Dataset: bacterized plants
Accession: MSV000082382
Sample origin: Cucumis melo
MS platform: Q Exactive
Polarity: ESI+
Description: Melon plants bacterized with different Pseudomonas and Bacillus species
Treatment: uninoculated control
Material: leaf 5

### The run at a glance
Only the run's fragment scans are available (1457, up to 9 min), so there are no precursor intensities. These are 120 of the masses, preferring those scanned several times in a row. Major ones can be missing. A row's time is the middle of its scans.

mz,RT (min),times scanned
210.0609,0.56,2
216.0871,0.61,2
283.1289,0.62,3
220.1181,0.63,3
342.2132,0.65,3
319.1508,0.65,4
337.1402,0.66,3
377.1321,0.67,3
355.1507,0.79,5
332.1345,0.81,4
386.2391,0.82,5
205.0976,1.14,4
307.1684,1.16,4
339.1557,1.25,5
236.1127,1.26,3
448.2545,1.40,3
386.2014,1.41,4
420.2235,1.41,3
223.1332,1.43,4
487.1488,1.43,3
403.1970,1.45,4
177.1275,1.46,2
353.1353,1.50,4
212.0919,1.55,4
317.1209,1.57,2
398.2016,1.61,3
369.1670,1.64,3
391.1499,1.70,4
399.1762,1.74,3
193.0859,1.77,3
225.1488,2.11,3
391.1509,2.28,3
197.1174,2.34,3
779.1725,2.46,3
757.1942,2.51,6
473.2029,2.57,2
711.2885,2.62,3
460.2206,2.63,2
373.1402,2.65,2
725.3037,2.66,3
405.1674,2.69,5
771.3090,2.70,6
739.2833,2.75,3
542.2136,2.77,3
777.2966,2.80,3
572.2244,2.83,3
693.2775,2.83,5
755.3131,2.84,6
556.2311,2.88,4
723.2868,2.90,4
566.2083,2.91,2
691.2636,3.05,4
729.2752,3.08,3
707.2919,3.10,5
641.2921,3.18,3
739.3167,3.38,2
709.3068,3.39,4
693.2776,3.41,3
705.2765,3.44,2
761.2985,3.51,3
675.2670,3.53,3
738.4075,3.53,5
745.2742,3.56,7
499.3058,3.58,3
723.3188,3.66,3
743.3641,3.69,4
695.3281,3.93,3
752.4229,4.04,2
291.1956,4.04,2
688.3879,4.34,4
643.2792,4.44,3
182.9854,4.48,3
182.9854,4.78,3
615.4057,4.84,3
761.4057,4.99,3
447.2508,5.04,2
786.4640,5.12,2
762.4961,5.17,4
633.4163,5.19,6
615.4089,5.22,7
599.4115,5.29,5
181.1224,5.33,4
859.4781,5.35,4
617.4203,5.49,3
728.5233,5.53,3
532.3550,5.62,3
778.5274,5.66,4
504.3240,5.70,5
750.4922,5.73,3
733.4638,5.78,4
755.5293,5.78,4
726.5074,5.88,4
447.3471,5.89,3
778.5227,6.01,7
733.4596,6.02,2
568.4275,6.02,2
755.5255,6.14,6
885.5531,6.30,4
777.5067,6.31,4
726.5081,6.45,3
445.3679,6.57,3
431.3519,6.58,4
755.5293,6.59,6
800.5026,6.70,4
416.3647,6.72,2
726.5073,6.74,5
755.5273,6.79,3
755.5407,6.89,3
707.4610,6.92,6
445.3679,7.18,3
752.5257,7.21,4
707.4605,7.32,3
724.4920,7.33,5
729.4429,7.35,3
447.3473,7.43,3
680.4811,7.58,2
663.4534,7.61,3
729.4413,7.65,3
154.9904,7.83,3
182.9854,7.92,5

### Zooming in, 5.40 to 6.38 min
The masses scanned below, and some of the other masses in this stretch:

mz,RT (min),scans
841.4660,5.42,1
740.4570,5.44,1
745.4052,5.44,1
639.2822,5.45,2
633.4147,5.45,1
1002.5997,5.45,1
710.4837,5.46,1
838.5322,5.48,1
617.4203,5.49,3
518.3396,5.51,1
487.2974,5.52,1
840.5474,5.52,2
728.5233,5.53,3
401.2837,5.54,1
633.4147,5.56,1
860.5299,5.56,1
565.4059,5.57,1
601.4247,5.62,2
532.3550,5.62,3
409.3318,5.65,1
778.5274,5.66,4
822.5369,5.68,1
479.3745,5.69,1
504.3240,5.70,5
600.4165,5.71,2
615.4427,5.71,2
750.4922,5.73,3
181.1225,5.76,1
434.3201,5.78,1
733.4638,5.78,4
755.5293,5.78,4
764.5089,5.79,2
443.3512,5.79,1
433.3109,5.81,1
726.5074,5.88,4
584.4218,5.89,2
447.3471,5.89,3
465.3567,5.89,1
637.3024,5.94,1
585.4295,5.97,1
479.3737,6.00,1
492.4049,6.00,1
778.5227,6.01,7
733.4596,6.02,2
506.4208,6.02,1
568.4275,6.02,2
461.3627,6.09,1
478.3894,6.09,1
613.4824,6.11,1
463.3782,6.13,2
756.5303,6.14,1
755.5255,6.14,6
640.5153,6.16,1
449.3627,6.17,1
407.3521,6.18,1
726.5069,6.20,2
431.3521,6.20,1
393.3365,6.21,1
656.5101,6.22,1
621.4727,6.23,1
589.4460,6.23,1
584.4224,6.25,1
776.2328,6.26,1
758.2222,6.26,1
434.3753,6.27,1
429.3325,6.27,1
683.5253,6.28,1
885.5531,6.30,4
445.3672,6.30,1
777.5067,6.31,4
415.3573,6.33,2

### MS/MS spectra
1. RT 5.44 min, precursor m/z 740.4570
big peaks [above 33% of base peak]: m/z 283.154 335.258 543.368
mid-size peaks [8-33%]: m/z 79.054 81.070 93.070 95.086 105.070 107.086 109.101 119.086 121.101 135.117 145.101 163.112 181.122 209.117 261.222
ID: Tentative composition C39H66NO12+. Estimated probability 0.64.
Peak formulas, by exact mass:
- 79.054: C6H7+
- 81.070: C6H9+
- 93.070: C7H9+
- 95.086: C7H11+
- 105.070: C8H9+
- 107.086: C8H11+
- 109.101: C8H13+
- 119.086: C9H11+
- 121.101: C9H13+
- 135.117: C10H15+
- 145.101: C11H13+
- 163.112: C11H15O+
- 181.122: C11H17O2+
- 209.117: C12H17O3+
- 261.222: C18H29O+
- 283.154: C15H23O5+
- 335.258: C21H35O3+
- 543.368: C33H51O6+

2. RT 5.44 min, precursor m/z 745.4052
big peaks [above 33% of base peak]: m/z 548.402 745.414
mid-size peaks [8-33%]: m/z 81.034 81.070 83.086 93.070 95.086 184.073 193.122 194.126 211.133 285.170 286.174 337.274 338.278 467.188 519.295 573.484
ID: Fragments with one fitting formula: 95.086 C7H11+, 93.070 C7H9+, 83.086 C6H11+, 81.070 C6H9+, 81.034 C5H5O+.

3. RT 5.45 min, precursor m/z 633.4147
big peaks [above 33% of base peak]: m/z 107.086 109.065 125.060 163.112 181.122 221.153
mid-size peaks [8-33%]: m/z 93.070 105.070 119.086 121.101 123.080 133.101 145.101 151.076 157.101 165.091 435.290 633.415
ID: Likely formula C40H56O6 ([M+H]+, ion C40H57O6+). Estimated probability 0.72.
Peak formulas, by exact mass:
- 93.070: C7H9+
- 105.070: C8H9+
- 107.086: C8H11+
- 109.065: C7H9O+
- 119.086: C9H11+
- 121.101: C9H13+
- 123.080: C8H11O+
- 125.060: C7H9O2+
- 133.101: C10H13+
- 145.101: C11H13+
- 151.076: C9H11O2+
- 157.101: C12H13+
- 163.112: C11H15O+
- 165.091: C10H13O2+
- 181.122: C11H17O2+
- 221.153: C14H21O2+
- 435.290: C29H39O3+
- 633.415: C40H57O6+ precursor

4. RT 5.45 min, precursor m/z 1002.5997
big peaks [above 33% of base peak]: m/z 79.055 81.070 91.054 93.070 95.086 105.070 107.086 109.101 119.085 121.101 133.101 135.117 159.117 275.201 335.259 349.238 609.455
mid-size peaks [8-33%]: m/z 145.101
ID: Fragments with one fitting formula: 159.117 C12H15+, 145.101 C11H13+, 135.117 C10H15+, 133.101 C10H13+, 121.101 C9H13+, 119.085 C9H11+, 109.101 C8H13+, 107.086 C8H11+, 105.070 C8H9+, 95.086 C7H11+, 93.070 C7H9+, 91.054 C7H7+, 81.070 C6H9+, 79.055 C6H7+.

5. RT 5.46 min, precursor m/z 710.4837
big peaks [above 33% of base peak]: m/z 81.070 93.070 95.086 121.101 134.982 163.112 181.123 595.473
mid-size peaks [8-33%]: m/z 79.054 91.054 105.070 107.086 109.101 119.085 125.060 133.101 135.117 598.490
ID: Fragments with one fitting formula: 163.112 C11H15O+, 135.117 C10H15+, 133.101 C10H13+, 125.060 C7H9O2+, 121.101 C9H13+, 119.085 C9H11+, 109.101 C8H13+, 107.086 C8H11+, 105.070 C8H9+, 95.086 C7H11+, 93.070 C7H9+, 91.054 C7H7+, 81.070 C6H9+, 79.054 C6H7+.

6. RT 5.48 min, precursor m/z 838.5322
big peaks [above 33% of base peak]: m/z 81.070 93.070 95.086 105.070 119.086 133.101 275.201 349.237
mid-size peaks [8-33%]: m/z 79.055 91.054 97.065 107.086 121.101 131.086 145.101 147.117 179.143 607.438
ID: Tentative composition C45H76NO13+. Estimated probability 0.51.
Peak formulas, by exact mass:
- 79.055: C6H7+
- 81.070: C6H9+
- 91.054: C7H7+
- 93.070: C7H9+
- 95.086: C7H11+
- 97.065: C6H9O+
- 105.070: C8H9+
- 107.086: C8H11+
- 119.086: C9H11+
- 121.101: C9H13+
- 131.086: C10H11+
- 133.101: C10H13+
- 145.101: C11H13+
- 147.117: C11H15+
- 179.143: C12H19O+
- 275.201: C18H27O2+
- 349.237: C21H33O4+

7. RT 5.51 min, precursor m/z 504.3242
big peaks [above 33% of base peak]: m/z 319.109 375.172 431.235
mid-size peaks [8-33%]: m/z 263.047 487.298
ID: [M+NH4]+ of C29H43O4P; best candidate, uncertain: CC(C)(C)c1cc2c(c(C(C)(C)C)c1)OP(=O)(O)Oc1c(cc(C(C)(C)C)cc1C(C)(C)C)C2. Estimated probability 0.63.
Peak formulas, by exact mass:
- 263.047: C13H12O4P+
- 319.109: C17H20O4P+
- 375.172: C21H28O4P+
- 431.235: C25H36O4P+ (loss of C4H11N)
- 487.298: C29H44O4P+ (loss of NH3)
Candidates for C29H43O4P [M+NH4]+, with the chance of each:
- 63% CC(C)(C)c1cc2c(c(C(C)(C)C)c1)OP(=O)(O)Oc1c(cc(C(C)(C)C)cc1C(C)(C)C)C2
- 37% something else

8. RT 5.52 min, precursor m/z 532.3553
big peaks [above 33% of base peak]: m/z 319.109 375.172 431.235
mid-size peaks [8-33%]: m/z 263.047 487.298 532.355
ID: Formula candidates: C31H51NO4P+ 0.39. Losses from the precursor: C2H7N to 487.298.

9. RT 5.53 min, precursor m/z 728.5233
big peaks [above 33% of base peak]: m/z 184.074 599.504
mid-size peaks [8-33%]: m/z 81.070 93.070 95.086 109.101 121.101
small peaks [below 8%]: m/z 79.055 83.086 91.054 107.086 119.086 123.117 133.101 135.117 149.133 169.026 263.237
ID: Tentative composition C40H75NO8P+. Estimated probability 0.85. Class: Glycerophospholipids.
Peak formulas, by exact mass:
- 79.055: C6H7+
- 81.070: C6H9+
- 83.086: C6H11+
- 91.054: C7H7+
- 93.070: C7H9+
- 95.086: C7H11+
- 107.086: C8H11+
- 109.101: C8H13+
- 119.086: C9H11+
- 121.101: C9H13+
- 123.117: C9H15+
- 133.101: C10H13+
- 135.117: C10H15+
- 169.026: C4H10O5P+
- 184.074: C5H15NO4P+
- 263.237: C18H31O+
- 599.504: C39H67O4+

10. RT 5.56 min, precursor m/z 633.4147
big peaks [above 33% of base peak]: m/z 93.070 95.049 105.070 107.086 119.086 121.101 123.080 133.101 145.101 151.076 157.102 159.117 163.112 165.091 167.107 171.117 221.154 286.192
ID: Tentative composition C40H57O6+. Estimated probability 0.64.
Peak formulas, by exact mass:
- 93.070: C7H9+
- 95.049: C6H7O+
- 105.070: C8H9+
- 107.086: C8H11+
- 119.086: C9H11+
- 121.101: C9H13+
- 123.080: C8H11O+
- 133.101: C10H13+
- 145.101: C11H13+
- 151.076: C9H11O2+
- 157.102: C12H13+
- 159.117: C12H15+
- 163.112: C11H15O+
- 165.091: C10H13O2+
- 167.107: C10H15O2+
- 171.117: C13H15+
- 221.154: C14H21O2+
- 286.192: C19H26O2+•

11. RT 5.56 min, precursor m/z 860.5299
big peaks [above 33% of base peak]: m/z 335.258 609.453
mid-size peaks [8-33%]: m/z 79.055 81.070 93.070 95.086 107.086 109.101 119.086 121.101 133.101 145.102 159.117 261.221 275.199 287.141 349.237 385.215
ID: Fragments with one fitting formula: 159.117 C12H15+, 145.102 C11H13+, 133.101 C10H13+, 121.101 C9H13+, 119.086 C9H11+, 109.101 C8H13+, 107.086 C8H11+, 95.086 C7H11+, 93.070 C7H9+, 81.070 C6H9+, 79.055 C6H7+.

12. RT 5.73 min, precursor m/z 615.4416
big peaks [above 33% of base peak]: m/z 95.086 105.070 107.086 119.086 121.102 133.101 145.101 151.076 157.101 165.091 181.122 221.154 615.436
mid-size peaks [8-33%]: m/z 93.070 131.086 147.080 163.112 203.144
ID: Tentative composition C41H59O4+. Estimated probability 0.64.
Peak formulas, by exact mass:
- 93.070: C7H9+
- 95.086: C7H11+
- 105.070: C8H9+
- 107.086: C8H11+
- 119.086: C9H11+
- 121.102: C9H13+
- 131.086: C10H11+
- 133.101: C10H13+
- 145.101: C11H13+
- 147.080: C10H11O+
- 151.076: C9H11O2+
- 157.101: C12H13+
- 163.112: C11H15O+
- 165.091: C10H13O2+
- 181.122: C11H17O2+
- 203.144: C14H19O+
- 221.154: C14H21O2+
- 615.436: C41H59O4+ precursor

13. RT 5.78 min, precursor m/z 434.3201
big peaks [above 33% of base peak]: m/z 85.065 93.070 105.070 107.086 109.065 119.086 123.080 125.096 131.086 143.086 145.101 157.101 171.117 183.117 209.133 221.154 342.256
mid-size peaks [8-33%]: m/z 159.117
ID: Formula candidates: C25H44N3OS+ 0.18. Fragments with one fitting formula: 171.117 C13H15+, 159.117 C12H15+, 157.101 C12H13+, 145.101 C11H13+, 143.086 C11H11+, 131.086 C10H11+, 125.096 C8H13O+, 123.080 C8H11O+, 119.086 C9H11+, 109.065 C7H9O+, 107.086 C8H11+, 105.070 C8H9+, 93.070 C7H9+, 85.065 C5H9O+.

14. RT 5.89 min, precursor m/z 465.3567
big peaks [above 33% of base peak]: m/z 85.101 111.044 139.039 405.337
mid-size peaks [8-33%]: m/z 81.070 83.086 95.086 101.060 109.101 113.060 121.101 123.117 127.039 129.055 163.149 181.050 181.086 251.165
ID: Tentative composition C28H49O5+. Estimated probability 0.59.
Peak formulas, by exact mass:
- 81.070: C6H9+
- 83.086: C6H11+
- 85.101: C6H13+
- 95.086: C7H11+
- 101.060: C5H9O2+
- 109.101: C8H13+
- 111.044: C6H7O2+
- 113.060: C6H9O2+
- 121.101: C9H13+
- 123.117: C9H15+
- 127.039: C6H7O3+
- 129.055: C6H9O3+
- 139.039: C7H7O3+
- 163.149: C12H19+
- 181.050: C9H9O4+
- 181.086: C10H13O3+
- 251.165: C15H23O3+
- 405.337: C26H45O3+ (loss of C2H4O2)

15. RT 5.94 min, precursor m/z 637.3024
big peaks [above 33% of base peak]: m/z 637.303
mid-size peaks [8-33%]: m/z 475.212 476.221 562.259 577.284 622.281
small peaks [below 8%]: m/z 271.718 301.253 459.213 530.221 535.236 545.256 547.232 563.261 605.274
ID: Tentative composition C37H41N4O6+. Estimated probability 0.51. Class: Tetrapyrroles and derivatives.
Peak formulas, by exact mass:
- 301.253: C21H33O+
- 545.256: C34H33N4O3+ (loss of C3H8O3)
- 547.232: C33H31N4O4+ (loss of C4H10O2)
- 562.259: C36H36NO5+ (loss of CH5N3O)
- 622.281: C36H38N4O6+•
- 637.303: C37H41N4O6+ precursor
Candidates for C37H40N4O6 [M+H]+, with the chance of each:
- 34% C=Cc1c(C)c2cc3[nH]c(cc4nc(c(CC(=O)OC)c5nc(cc1[nH]2)C(C)=C5C(=O)OC)C(CCC(=O)OC)C4C)c(C)c3C=C
- 4% C=Cc1c(C)c2cc3nc(c(CC(=O)OC)c4nc(cc5[nH]c(cc1[nH]2)c(C)c5CC)C(C)=C4C(=O)OC)C(=CCC(=O)OC)C3C
- 62% something else

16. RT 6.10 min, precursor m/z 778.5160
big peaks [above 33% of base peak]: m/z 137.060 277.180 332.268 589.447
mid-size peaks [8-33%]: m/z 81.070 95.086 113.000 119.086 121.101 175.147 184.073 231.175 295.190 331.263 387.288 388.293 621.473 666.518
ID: Fragments with one fitting formula: 121.101 C9H13+, 119.086 C9H11+, 95.086 C7H11+, 81.070 C6H9+.

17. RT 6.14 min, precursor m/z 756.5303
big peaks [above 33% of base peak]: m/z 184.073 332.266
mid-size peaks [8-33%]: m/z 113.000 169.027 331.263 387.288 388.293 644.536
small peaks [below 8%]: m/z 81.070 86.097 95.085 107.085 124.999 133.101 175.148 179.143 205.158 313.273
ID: Fragments with one fitting formula: 133.101 C10H13+, 95.085 C7H11+, 81.070 C6H9+.

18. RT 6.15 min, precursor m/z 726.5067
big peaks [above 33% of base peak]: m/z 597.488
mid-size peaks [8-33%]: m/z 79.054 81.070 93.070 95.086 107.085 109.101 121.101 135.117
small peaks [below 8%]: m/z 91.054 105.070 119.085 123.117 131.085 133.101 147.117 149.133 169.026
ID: [M+NH4]+ of C40H69O8P; a weak lead is CCC=CCC=CCC=CCCCCCCCC(=O)OC(COC(=O)CCCCCCCC=CCC=CCCCCC)COP(=O)(O)OC or something close to it. Estimated probability 0.66. Class: Glycerophospholipids.
Peak formulas, by exact mass:
- 79.054: C6H7+
- 81.070: C6H9+
- 91.054: C7H7+
- 93.070: C7H9+
- 95.086: C7H11+
- 105.070: C8H9+
- 107.085: C8H11+
- 109.101: C8H13+
- 119.085: C9H11+
- 121.101: C9H13+
- 133.101: C10H13+
- 135.117: C10H15+
- 149.133: C11H17+
- 169.026: C4H10O5P+

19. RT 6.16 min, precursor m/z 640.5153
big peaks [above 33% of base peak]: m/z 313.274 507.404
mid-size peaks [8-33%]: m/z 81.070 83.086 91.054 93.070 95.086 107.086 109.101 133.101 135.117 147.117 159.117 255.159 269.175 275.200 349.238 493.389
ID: Likely formula C37H66O7 ([M+NH4]+, ion C37H70NO7+). Estimated probability 0.75.
Peak formulas, by exact mass:
- 81.070: C6H9+
- 83.086: C6H11+
- 91.054: C7H7+
- 93.070: C7H9+
- 95.086: C7H11+
- 107.086: C8H11+
- 109.101: C8H13+
- 133.101: C10H13+
- 135.117: C10H15+
- 147.117: C11H15+
- 159.117: C12H15+
- 255.159: C14H23O4+
- 269.175: C15H25O4+
- 275.200: C18H27O2+
- 313.274: C19H37O3+
- 349.238: C21H33O4+
- 493.389: C30H53O5+
- 507.404: C31H55O5+

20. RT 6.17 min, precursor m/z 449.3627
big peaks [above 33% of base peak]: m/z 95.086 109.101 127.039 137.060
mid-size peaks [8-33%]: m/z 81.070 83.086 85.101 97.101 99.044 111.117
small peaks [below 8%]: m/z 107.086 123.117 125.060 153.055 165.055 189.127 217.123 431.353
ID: Likely formula C28H48O4 ([M+H]+, ion C28H49O4+). Estimated probability 0.80.
Peak formulas, by exact mass:
- 81.070: C6H9+
- 83.086: C6H11+
- 85.101: C6H13+
- 95.086: C7H11+
- 97.101: C7H13+
- 99.044: C5H7O2+
- 107.086: C8H11+
- 109.101: C8H13+
- 111.117: C8H15+
- 123.117: C9H15+
- 125.060: C7H9O2+
- 127.039: C6H7O3+
- 137.060: C8H9O2+
- 153.055: C8H9O3+
- 165.055: C9H9O3+
- 189.127: C13H17O+
- 217.123: C14H17O2+
- 431.353: C28H47O3+ (loss of H2O)
Candidates for C28H48O4 [M+H]+, with the chance of each:
- 49% 4-hydroxy-6-(2-oxotricosyl)pyran-2-one, CCCCCCCCCCCCCCCCCCCCCC(=O)Cc1cc(O)cc(=O)o1
- 10% CC(=O)C1(O)C(C)=C(C)C(=O)C12CCC(CCCC(C)CCCC(C)CCCC(C)C)O2
- 3% CCCCC=CCCCCCCCCCCCCCCCCC1(O)C(=O)C=CC(=O)C1O (in silico)
- 38% something else

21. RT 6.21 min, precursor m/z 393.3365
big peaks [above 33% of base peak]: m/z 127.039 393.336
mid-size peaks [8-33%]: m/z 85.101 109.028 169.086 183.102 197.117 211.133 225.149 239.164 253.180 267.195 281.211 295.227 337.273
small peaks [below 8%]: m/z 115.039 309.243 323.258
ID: Fragments with one fitting formula: 127.039 C6H7O3+, 115.039 C5H7O3+, 109.028 C6H5O2+, 85.101 C6H13+.

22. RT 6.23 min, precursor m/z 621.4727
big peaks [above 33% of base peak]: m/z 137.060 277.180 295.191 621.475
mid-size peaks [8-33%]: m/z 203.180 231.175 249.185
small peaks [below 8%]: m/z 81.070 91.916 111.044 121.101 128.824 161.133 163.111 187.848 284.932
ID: Tentative composition C37H65O7+. Estimated probability 0.64.
Peak formulas, by exact mass:
- 81.070: C6H9+
- 111.044: C6H7O2+
- 121.101: C9H13+
- 137.060: C8H9O2+
- 161.133: C12H17+
- 163.111: C11H15O+
- 203.180: C15H23+
- 231.175: C16H23O+
- 249.185: C16H25O2+
- 277.180: C17H25O3+
- 295.191: C17H27O4+
- 621.475: C37H65O7+ precursor

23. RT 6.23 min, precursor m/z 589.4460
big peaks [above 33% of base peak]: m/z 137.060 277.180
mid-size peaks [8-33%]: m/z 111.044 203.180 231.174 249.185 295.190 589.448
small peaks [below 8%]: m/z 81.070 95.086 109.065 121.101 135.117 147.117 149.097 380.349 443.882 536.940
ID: Formula candidates: C36H61O6+ 0.84. If C36H61O6+: assigned product ions: 295.190 C17H27O4+, 277.180 C17H25O3+, 249.185 C16H25O2+, 231.174 C16H23O+, 203.180 C15H23+, 149.097 C10H13O+, 137.060 C8H9O2+, 135.117 C10H15+, 111.044 C6H7O2+, 109.065 C7H9O+, 95.086 C7H11+, 81.070 C6H9+.

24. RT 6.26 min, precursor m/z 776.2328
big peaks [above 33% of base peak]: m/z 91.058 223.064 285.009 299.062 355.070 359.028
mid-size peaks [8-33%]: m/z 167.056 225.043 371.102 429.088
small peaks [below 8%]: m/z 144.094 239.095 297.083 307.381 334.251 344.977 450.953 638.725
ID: Reads as siloxane background ion. Estimated probability 0.95.

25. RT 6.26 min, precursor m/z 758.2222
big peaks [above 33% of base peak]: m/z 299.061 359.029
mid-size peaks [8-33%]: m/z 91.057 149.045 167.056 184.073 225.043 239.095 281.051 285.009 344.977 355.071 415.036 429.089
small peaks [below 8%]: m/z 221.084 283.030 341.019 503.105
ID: Reads as siloxane background ion. Estimated probability 0.95.

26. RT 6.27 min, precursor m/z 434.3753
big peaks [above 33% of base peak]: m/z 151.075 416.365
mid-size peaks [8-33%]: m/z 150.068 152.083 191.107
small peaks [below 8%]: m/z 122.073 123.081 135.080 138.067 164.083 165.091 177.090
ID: Formula candidates: C26H48N3O2+ 0.82. The first would be C26H47N3O2 as [M+H]+. If C26H48N3O2+: peaks explained: 416.365 C26H46N3O+, 191.107 C12H15O2+, 151.075 C9H11O2+. Losses from the precursor: H2O to 416.365.

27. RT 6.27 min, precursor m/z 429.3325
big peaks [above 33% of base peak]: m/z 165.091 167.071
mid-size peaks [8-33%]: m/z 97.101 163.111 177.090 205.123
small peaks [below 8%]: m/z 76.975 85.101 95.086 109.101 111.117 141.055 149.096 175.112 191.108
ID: Fragments with one fitting formula: 149.096 C10H13O+, 111.117 C8H15+, 109.101 C8H13+, 97.101 C7H13+, 95.086 C7H11+, 85.101 C6H13+.

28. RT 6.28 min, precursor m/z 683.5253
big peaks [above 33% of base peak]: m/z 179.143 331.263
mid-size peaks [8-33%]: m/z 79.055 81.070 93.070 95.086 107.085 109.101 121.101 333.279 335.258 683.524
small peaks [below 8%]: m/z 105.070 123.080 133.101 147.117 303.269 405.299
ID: Formula candidates: C43H71O6+ 0.80. The first would be C43H70O6 as [M+H]+. If C43H71O6+: assigned ions: 405.299 C25H41O4+, 335.258 C21H35O3+, 333.279 C22H37O2+, 331.263 C22H35O2+, 303.269 C21H35O+, 179.143 C12H19O+, 147.117 C11H15+, 133.101 C10H13+, 123.080 C8H11O+, 121.101 C9H13+, 109.101 C8H13+, 107.085 C8H11+, 105.070 C8H9+, 95.086 C7H11+, 93.070 C7H9+, 81.070 C6H9+, 79.055 C6H7+.

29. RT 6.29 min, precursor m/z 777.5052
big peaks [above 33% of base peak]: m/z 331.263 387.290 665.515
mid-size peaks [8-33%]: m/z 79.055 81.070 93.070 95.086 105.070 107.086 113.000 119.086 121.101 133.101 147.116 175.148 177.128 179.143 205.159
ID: Fragments with one fitting formula: 147.116 C11H15+, 133.101 C10H13+, 121.101 C9H13+, 119.086 C9H11+, 107.086 C8H11+, 105.070 C8H9+, 95.086 C7H11+, 93.070 C7H9+, 81.070 C6H9+, 79.055 C6H7+.

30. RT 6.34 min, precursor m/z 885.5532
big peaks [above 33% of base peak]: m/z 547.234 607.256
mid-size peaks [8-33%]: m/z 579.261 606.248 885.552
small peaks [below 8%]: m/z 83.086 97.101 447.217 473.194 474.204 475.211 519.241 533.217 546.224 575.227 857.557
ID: [M+H]+ of C55H72N4O6; a weak lead is Pheophytin-b, C=Cc1c(C)c2cc3nc(c4c5[nH]c(cc6nc(cc1[nH]2)C(C=O)=C6CC)c(C)c5C(=O)C4C(=O)OC)C(CCC(=O)OCC=C(C)CCCC(C)CCCC(C)CCCC(C)C)C3C or something close to it. Estimated probability 0.67. Class: Tetrapyrroles and derivatives.
Peak formulas, by exact mass:
- 547.234: C33H31N4O4+
- 579.261: C34H35N4O5+
- 606.248: C35H34N4O6+•
- 607.256: C35H35N4O6+
- 857.557: C54H73N4O5+ (loss of CO)
- 885.552: C55H73N4O6+ precursor

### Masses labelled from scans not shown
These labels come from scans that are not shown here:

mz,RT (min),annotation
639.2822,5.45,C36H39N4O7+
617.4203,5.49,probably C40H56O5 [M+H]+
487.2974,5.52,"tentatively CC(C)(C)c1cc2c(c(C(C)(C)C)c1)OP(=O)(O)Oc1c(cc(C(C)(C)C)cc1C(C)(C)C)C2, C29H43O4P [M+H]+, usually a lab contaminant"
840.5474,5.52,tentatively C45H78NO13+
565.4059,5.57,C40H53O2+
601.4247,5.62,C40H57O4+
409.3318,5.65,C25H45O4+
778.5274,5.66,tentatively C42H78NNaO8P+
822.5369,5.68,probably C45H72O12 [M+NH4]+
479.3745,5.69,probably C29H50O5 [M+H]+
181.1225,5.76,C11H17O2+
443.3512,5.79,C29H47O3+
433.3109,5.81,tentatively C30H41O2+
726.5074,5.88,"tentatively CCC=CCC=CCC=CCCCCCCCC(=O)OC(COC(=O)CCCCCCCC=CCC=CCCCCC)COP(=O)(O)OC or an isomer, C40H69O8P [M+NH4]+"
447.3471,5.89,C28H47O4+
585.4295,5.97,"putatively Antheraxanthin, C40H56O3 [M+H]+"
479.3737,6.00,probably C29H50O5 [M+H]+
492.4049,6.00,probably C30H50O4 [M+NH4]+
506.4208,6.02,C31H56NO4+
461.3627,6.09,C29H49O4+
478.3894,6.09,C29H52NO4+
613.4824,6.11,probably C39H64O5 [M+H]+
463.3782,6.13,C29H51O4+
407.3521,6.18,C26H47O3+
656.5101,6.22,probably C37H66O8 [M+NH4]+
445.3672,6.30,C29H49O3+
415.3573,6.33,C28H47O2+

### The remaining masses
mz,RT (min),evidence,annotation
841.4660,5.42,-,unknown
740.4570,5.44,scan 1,tentatively C39H66NO12+
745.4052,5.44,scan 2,unknown
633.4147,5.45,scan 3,probably C40H56O6 [M+H]+
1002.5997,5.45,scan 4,unknown
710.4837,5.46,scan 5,unknown
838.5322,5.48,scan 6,tentatively C45H76NO13+
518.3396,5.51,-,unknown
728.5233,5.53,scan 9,tentatively C40H75NO8P+
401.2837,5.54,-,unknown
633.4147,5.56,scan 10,tentatively C40H57O6+
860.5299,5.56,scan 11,unknown
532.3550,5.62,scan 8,unknown
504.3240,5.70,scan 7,"tentatively CC(C)(C)c1cc2c(c(C(C)(C)C)c1)OP(=O)(O)Oc1c(cc(C(C)(C)C)cc1C(C)(C)C)C2, C29H43O4P [M+NH4]+, usually a lab contaminant"
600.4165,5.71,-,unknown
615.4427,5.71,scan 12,tentatively C41H59O4+
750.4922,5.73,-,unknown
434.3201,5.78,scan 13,unknown
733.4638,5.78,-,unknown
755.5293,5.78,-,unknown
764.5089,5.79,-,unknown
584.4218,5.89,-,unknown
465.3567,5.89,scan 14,tentatively C28H49O5+
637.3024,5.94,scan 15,tentatively C37H41N4O6+
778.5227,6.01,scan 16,unknown
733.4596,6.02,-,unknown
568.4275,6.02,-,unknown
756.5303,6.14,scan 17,unknown
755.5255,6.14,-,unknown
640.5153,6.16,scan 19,probably C37H66O7 [M+NH4]+
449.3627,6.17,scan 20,probably C28H48O4 [M+H]+
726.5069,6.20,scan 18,"tentatively CCC=CCC=CCC=CCCCCCCCC(=O)OC(COC(=O)CCCCCCCC=CCC=CCCCCC)COP(=O)(O)OC or an isomer, C40H69O8P [M+NH4]+"
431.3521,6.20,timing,probably [M+H-H2O]+ of the molecule that gives 449.3627 (C28H48O4)
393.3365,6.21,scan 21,unknown
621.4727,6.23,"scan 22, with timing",probably [M+H-H2O]+ of the molecule that gives 656.5101 (C37H66O8)
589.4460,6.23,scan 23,unknown
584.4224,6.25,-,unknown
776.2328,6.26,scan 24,probably a siloxane background ion
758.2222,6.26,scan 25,probably a siloxane background ion
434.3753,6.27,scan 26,unknown
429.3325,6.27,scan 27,unknown
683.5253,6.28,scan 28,unknown
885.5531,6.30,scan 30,"tentatively Pheophytin-b or an isomer, C55H72N4O6 [M+H]+"
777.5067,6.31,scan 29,unknown

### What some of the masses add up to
- At 6.17 min, 2 masses probably come from one molecule, C28H48O4: 449.3627 [M+H]+ and 431.3521 [M+H-H2O]+.
- At 6.22 min, 2 masses probably come from one molecule, C37H66O8: 656.5101 [M+NH4]+ and 621.4727 [M+H-H2O]+.